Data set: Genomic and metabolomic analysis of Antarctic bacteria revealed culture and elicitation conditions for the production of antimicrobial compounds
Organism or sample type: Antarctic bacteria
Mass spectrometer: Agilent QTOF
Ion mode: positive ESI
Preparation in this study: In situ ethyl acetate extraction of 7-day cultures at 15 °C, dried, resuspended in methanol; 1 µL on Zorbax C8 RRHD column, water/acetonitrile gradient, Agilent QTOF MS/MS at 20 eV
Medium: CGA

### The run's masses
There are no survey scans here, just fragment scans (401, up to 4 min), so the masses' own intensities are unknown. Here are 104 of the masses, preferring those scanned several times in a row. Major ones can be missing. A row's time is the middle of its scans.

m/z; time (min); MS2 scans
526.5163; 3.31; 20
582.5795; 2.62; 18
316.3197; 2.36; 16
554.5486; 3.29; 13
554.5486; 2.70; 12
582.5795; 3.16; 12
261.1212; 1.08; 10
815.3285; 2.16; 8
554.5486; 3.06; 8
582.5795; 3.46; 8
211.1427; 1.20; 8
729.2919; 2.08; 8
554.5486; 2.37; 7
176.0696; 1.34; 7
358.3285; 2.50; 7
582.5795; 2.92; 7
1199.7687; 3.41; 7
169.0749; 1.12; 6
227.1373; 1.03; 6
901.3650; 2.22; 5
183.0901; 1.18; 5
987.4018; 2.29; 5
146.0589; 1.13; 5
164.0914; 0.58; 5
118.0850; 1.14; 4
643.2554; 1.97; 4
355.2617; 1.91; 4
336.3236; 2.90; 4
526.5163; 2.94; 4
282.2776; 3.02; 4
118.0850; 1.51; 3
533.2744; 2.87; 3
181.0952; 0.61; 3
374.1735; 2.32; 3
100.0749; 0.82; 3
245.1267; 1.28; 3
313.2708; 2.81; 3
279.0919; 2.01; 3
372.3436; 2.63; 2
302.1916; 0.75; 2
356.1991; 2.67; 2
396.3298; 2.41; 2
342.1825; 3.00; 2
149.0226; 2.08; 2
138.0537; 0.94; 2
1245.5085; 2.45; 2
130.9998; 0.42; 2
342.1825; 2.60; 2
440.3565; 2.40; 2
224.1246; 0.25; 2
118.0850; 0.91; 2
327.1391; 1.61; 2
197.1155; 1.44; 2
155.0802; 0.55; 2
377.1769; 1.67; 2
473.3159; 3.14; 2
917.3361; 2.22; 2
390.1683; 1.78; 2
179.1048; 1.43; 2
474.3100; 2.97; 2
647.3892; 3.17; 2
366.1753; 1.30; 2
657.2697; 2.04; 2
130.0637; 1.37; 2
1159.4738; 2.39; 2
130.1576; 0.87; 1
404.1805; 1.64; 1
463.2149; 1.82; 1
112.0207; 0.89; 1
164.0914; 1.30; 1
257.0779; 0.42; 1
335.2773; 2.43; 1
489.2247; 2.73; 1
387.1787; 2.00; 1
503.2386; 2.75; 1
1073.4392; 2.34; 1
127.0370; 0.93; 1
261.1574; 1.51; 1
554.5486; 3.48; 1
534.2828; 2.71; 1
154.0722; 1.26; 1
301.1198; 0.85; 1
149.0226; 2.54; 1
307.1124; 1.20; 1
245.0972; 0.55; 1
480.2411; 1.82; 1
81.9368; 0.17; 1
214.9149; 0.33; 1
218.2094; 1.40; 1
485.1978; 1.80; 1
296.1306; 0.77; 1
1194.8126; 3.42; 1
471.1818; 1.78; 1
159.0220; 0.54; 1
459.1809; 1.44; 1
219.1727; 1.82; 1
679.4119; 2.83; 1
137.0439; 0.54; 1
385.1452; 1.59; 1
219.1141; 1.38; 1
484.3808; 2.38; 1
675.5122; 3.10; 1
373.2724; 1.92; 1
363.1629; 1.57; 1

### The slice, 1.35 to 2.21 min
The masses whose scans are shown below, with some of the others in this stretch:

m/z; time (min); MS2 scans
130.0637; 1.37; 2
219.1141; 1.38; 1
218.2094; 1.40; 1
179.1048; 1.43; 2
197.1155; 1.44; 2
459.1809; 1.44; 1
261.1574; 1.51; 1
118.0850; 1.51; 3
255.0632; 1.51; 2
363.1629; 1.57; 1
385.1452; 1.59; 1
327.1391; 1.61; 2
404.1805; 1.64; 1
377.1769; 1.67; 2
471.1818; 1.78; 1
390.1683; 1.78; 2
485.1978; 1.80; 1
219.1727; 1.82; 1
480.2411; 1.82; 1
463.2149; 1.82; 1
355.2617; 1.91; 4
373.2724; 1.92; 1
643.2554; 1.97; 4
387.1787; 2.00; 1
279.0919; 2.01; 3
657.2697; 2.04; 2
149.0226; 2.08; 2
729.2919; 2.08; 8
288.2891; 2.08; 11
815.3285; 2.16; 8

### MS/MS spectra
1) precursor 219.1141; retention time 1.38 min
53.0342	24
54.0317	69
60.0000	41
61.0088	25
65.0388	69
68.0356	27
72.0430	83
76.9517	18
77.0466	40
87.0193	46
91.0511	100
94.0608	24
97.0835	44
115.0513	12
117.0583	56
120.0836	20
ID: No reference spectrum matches. No formula scored well. Small ions: 72.0430 C3H6NO+, 65.0388 C5H5+.

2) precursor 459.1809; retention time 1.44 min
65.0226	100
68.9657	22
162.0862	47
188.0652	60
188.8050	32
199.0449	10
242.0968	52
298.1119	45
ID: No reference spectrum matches. No formula scored well.

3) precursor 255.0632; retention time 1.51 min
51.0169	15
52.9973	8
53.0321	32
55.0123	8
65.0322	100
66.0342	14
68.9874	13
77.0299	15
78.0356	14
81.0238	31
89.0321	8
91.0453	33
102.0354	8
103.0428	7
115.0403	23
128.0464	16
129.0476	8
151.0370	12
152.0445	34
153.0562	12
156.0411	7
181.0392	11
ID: Ion formula probably C15H11O4+. This scan alone may not settle the call. Much of the strong signal is not assigned to this ion.

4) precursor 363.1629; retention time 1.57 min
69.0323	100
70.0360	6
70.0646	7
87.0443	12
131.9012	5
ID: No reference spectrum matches. No formula scored well. Small ions: 87.0443 C4H7O2+, 70.0646 C4H8N+.

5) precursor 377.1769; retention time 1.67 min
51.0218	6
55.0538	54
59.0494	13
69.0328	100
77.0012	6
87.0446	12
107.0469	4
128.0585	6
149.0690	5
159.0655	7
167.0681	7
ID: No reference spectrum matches. No formula scored well. Small ions: 87.0446 C4H7O2+, 59.0494 C3H7O+, 55.0538 C4H7+.

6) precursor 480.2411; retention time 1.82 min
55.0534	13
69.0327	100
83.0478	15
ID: Ion formula probably C21H38NO11+. This ion alone may not settle the call. Confidence 0.76.
Peak formulas, by exact mass: 55.0534 C4H7+; 69.0327 C4H5O+; 83.0478 C5H7O+

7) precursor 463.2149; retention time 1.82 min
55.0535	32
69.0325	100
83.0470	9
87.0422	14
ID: Ion formula probably C21H35O11+. Confidence 0.80.
Peak formulas, by exact mass: 55.0535 C4H7+; 69.0325 C4H5O+; 87.0422 C4H7O2+

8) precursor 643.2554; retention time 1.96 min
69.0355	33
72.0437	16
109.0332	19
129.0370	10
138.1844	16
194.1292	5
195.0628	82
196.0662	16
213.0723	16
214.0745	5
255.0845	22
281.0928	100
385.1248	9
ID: Ion formula probably C28H44NaO15+. Confidence 0.54.
Structure candidates for C28H44O15 [M+Na]+, most likely first: CC(O)CC(=O)OC(C)CC(=O)OC(C)CC(=O)OC(C)CC(=O)OC(C)CC(=O)OC(C)CC(=O)OC(C)CC(=O)O, p=0.43; none of these, p=0.57
Peak formulas, by exact mass: 213.0723 C8H14NaO5+

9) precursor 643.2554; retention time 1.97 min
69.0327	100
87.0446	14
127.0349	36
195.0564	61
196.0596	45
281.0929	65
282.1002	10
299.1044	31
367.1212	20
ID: Ion formula probably C28H44NaO15+. Confidence 0.54.
Structure candidates for C28H44O15 [M+Na]+, most likely first: CC(O)CC(=O)OC(C)CC(=O)OC(C)CC(=O)OC(C)CC(=O)OC(C)CC(=O)OC(C)CC(=O)OC(C)CC(=O)O, p=0.43; none of these, p=0.57
Peak formulas, by exact mass: 69.0327 C4H5O+; 87.0446 C4H7O2+; 127.0349 C4H8NaO3+

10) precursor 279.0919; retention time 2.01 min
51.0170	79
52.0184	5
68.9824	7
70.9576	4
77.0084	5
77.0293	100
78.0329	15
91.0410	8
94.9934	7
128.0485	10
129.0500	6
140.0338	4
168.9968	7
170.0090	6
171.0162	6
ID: Ion formula probably C18H16OP+. This scan alone may not settle the call. Much of the strong signal is not assigned to this ion.

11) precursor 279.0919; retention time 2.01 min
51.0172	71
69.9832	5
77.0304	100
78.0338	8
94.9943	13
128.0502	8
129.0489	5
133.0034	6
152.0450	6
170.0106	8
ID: Ion formula probably C18H16OP+. This scan alone may not settle the call. Much of the strong signal is not assigned to this ion.

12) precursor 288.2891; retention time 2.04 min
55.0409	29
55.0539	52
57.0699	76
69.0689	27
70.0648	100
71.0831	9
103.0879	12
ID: Ion formula probably C17H38NO2+. Confidence 0.72.
Structure candidates for C17H34O2 [M+NH4]+, most likely first: Isopropyl myristate, CCCCCCCCCCCCCC(=O)OC(C)C, p=0.14; Ethyl pentadecanoate, CCCCCCCCCCCCCCC(=O)OCC, p=0.05; Nonyl octanoate, CCCCCCCCCOC(=O)CCCCCCC, p=0.04; none of these, p=0.77
Peak formulas, by exact mass: 55.0539 C4H7+; 57.0699 C4H9+; 69.0689 C5H9+; 70.0648 C4H8N+

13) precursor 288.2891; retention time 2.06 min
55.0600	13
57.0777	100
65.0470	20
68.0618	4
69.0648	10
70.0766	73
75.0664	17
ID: Ion formula probably C17H38NO2+. This scan alone may not settle the call. Much of the strong signal is not assigned to this ion.

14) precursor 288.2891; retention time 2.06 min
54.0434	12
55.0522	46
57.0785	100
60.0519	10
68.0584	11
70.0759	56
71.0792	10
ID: Ion formula C17H38NO2+; adduct and structure open. This scan alone may not settle the call. Much of the strong signal is not assigned to this ion.

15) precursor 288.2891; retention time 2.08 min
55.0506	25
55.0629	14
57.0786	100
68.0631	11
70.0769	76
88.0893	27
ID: Ion formula C17H38NO2+; adduct and structure open. This scan alone may not settle the call. Much of the strong signal is not assigned to this ion.

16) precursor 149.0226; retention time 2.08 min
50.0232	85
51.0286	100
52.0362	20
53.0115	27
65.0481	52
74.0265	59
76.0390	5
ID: Ion formula probably C8H5O3+. Much of the strong signal is not assigned to this ion.

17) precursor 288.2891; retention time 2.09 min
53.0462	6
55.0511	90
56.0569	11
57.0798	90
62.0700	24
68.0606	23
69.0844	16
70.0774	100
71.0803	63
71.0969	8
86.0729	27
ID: Ion formula C17H38NO2+; adduct and structure open. This scan alone may not settle the call. Much of the strong signal is not assigned to this ion.

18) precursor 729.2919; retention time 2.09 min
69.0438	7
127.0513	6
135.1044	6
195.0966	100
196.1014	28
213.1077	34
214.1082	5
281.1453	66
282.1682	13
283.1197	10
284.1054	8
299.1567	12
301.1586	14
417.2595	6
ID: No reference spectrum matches. Formula candidates: C40H46N2O9P+ 0.15. Small ions: 69.0438 C3H5N2+.

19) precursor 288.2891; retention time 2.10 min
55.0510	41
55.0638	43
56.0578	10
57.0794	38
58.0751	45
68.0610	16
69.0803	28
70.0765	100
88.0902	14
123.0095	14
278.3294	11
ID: Ion formula C17H38NO2+; adduct and structure open. This scan alone may not settle the call. Much of the strong signal is not assigned to this ion.

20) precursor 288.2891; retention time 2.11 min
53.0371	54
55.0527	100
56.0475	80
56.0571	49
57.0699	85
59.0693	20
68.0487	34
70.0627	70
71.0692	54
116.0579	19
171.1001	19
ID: Ion formula C17H38NO2+; adduct and structure open. This scan alone may not settle the call. Much of the strong signal is not assigned to this ion.

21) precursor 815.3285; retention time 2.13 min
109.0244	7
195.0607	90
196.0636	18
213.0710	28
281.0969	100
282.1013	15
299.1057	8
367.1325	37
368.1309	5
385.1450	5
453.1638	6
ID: Likely CC(O)CC(=O)OC(C)CC(=O)OC(C)CC(=O)OC(C)CC(=O)OC(C)CC(=O)OC(C)CC(=O)OC(C)CC(=O)OC(C)CC(=O)OC(C)CC(=O)O (C36H56O19, [M+Na]+). Confidence 0.74.
Structure candidates for C36H56O19 [M+Na]+, most likely first: CC(O)CC(=O)OC(C)CC(=O)OC(C)CC(=O)OC(C)CC(=O)OC(C)CC(=O)OC(C)CC(=O)OC(C)CC(=O)OC(C)CC(=O)OC(C)CC(=O)O, p=0.74; none of these, p=0.26
Peak formulas, by exact mass: 109.0244 C4H6NaO2+; 195.0607 C8H12NaO4+

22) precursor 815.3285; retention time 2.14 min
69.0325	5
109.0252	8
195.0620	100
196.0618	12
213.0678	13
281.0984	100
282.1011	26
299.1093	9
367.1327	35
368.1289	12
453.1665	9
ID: Likely CC(O)CC(=O)OC(C)CC(=O)OC(C)CC(=O)OC(C)CC(=O)OC(C)CC(=O)OC(C)CC(=O)OC(C)CC(=O)OC(C)CC(=O)OC(C)CC(=O)O (C36H56O19, [M+Na]+). Confidence 0.74.
Structure candidates for C36H56O19 [M+Na]+, most likely first: CC(O)CC(=O)OC(C)CC(=O)OC(C)CC(=O)OC(C)CC(=O)OC(C)CC(=O)OC(C)CC(=O)OC(C)CC(=O)OC(C)CC(=O)OC(C)CC(=O)O, p=0.74; none of these, p=0.26
Peak formulas, by exact mass: 109.0252 C4H6NaO2+; 195.0620 C8H12NaO4+

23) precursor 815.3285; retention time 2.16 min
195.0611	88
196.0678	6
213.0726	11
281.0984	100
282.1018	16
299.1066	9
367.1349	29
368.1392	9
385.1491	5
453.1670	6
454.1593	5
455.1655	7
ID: Likely CC(O)CC(=O)OC(C)CC(=O)OC(C)CC(=O)OC(C)CC(=O)OC(C)CC(=O)OC(C)CC(=O)OC(C)CC(=O)OC(C)CC(=O)OC(C)CC(=O)O (C36H56O19, [M+Na]+). Confidence 0.74.
Structure candidates for C36H56O19 [M+Na]+, most likely first: CC(O)CC(=O)OC(C)CC(=O)OC(C)CC(=O)OC(C)CC(=O)OC(C)CC(=O)OC(C)CC(=O)OC(C)CC(=O)OC(C)CC(=O)OC(C)CC(=O)O, p=0.74; none of these, p=0.26
Peak formulas, by exact mass: 195.0611 C8H12NaO4+; 213.0726 C8H14NaO5+; 453.1670 C20H30NaO10+; 455.1655 C23H28NaO8+

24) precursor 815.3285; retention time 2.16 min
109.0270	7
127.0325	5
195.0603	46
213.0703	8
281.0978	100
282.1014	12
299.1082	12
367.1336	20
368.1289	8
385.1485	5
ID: Likely CC(O)CC(=O)OC(C)CC(=O)OC(C)CC(=O)OC(C)CC(=O)OC(C)CC(=O)OC(C)CC(=O)OC(C)CC(=O)OC(C)CC(=O)OC(C)CC(=O)O (C36H56O19, [M+Na]+). Confidence 0.74.
Structure candidates for C36H56O19 [M+Na]+, most likely first: CC(O)CC(=O)OC(C)CC(=O)OC(C)CC(=O)OC(C)CC(=O)OC(C)CC(=O)OC(C)CC(=O)OC(C)CC(=O)OC(C)CC(=O)OC(C)CC(=O)O, p=0.74; none of these, p=0.26
Peak formulas, by exact mass: 195.0603 C8H12NaO4+; 213.0703 C17H9+

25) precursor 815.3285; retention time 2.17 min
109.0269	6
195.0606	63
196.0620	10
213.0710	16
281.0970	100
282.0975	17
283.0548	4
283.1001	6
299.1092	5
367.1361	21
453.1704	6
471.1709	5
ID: Likely CC(O)CC(=O)OC(C)CC(=O)OC(C)CC(=O)OC(C)CC(=O)OC(C)CC(=O)OC(C)CC(=O)OC(C)CC(=O)OC(C)CC(=O)OC(C)CC(=O)O (C36H56O19, [M+Na]+). Confidence 0.74.
Structure candidates for C36H56O19 [M+Na]+, most likely first: CC(O)CC(=O)OC(C)CC(=O)OC(C)CC(=O)OC(C)CC(=O)OC(C)CC(=O)OC(C)CC(=O)OC(C)CC(=O)OC(C)CC(=O)OC(C)CC(=O)O, p=0.74; none of these, p=0.26
Peak formulas, by exact mass: 195.0606 C8H12NaO4+

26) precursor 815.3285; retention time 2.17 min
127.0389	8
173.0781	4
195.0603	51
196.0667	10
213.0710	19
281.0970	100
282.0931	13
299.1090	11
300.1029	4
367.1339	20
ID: Likely CC(O)CC(=O)OC(C)CC(=O)OC(C)CC(=O)OC(C)CC(=O)OC(C)CC(=O)OC(C)CC(=O)OC(C)CC(=O)OC(C)CC(=O)OC(C)CC(=O)O (C36H56O19, [M+Na]+). Confidence 0.73.
Structure candidates for C36H56O19 [M+Na]+, most likely first: CC(O)CC(=O)OC(C)CC(=O)OC(C)CC(=O)OC(C)CC(=O)OC(C)CC(=O)OC(C)CC(=O)OC(C)CC(=O)OC(C)CC(=O)OC(C)CC(=O)O, p=0.73; none of these, p=0.27
Peak formulas, by exact mass: 127.0389 C6H7O3+; 173.0781 C6H14NaO4+; 195.0603 C8H12NaO4+

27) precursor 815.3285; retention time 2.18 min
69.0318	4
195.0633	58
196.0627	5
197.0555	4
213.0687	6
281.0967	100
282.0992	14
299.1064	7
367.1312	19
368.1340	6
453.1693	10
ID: Likely CC(O)CC(=O)OC(C)CC(=O)OC(C)CC(=O)OC(C)CC(=O)OC(C)CC(=O)OC(C)CC(=O)OC(C)CC(=O)OC(C)CC(=O)OC(C)CC(=O)O (C36H56O19, [M+Na]+). Confidence 0.74.
Structure candidates for C36H56O19 [M+Na]+, most likely first: CC(O)CC(=O)OC(C)CC(=O)OC(C)CC(=O)OC(C)CC(=O)OC(C)CC(=O)OC(C)CC(=O)OC(C)CC(=O)OC(C)CC(=O)OC(C)CC(=O)O, p=0.74; none of these, p=0.26
Peak formulas, by exact mass: 197.0555 C11H10NaO2+; 453.1693 C20H30NaO10+

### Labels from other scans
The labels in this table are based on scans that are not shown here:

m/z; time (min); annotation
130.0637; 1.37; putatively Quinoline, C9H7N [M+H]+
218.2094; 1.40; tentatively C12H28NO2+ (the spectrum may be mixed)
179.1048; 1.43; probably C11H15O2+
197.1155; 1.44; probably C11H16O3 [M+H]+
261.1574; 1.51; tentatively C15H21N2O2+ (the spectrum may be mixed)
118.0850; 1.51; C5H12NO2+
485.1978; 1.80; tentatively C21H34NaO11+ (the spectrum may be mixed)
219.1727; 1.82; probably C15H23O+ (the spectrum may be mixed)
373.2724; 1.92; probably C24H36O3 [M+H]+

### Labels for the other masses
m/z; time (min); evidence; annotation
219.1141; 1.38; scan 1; unlabelled
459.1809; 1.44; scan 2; unlabelled
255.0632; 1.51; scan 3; tentatively C15H11O4+ (the spectrum may be mixed)
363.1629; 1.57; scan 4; unlabelled
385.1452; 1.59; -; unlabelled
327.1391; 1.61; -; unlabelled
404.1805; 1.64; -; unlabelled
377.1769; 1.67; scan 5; unlabelled
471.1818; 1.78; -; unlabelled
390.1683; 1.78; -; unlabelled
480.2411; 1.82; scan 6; tentatively C21H38NO11+
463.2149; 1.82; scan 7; tentatively C21H35O11+
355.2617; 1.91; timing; probably [M+H-H2O]+ of the molecule that gives 373.2724 (C24H36O3)
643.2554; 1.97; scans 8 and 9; tentatively C28H44NaO15+
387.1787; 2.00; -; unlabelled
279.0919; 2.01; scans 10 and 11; tentatively C18H16OP+ (the spectrum may be mixed)
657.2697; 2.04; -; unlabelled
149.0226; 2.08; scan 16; tentatively C8H5O3+ (the spectrum may be mixed)
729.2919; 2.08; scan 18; unlabelled
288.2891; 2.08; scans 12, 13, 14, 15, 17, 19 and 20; tentatively C17H38NO2+
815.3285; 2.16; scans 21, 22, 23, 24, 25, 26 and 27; likely CC(O)CC(=O)OC(C)CC(=O)OC(C)CC(=O)OC(C)CC(=O)OC(C)CC(=O)OC(C)CC(=O)OC(C)CC(=O)OC(C)CC(=O)OC(C)CC(=O)O, C36H56O19 [M+Na]+, usually a lab contaminant

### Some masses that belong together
- At 1.92 min, 2 masses probably come from one molecule, C24H36O3: 373.2724 [M+H]+ and 355.2617 [M+H-H2O]+.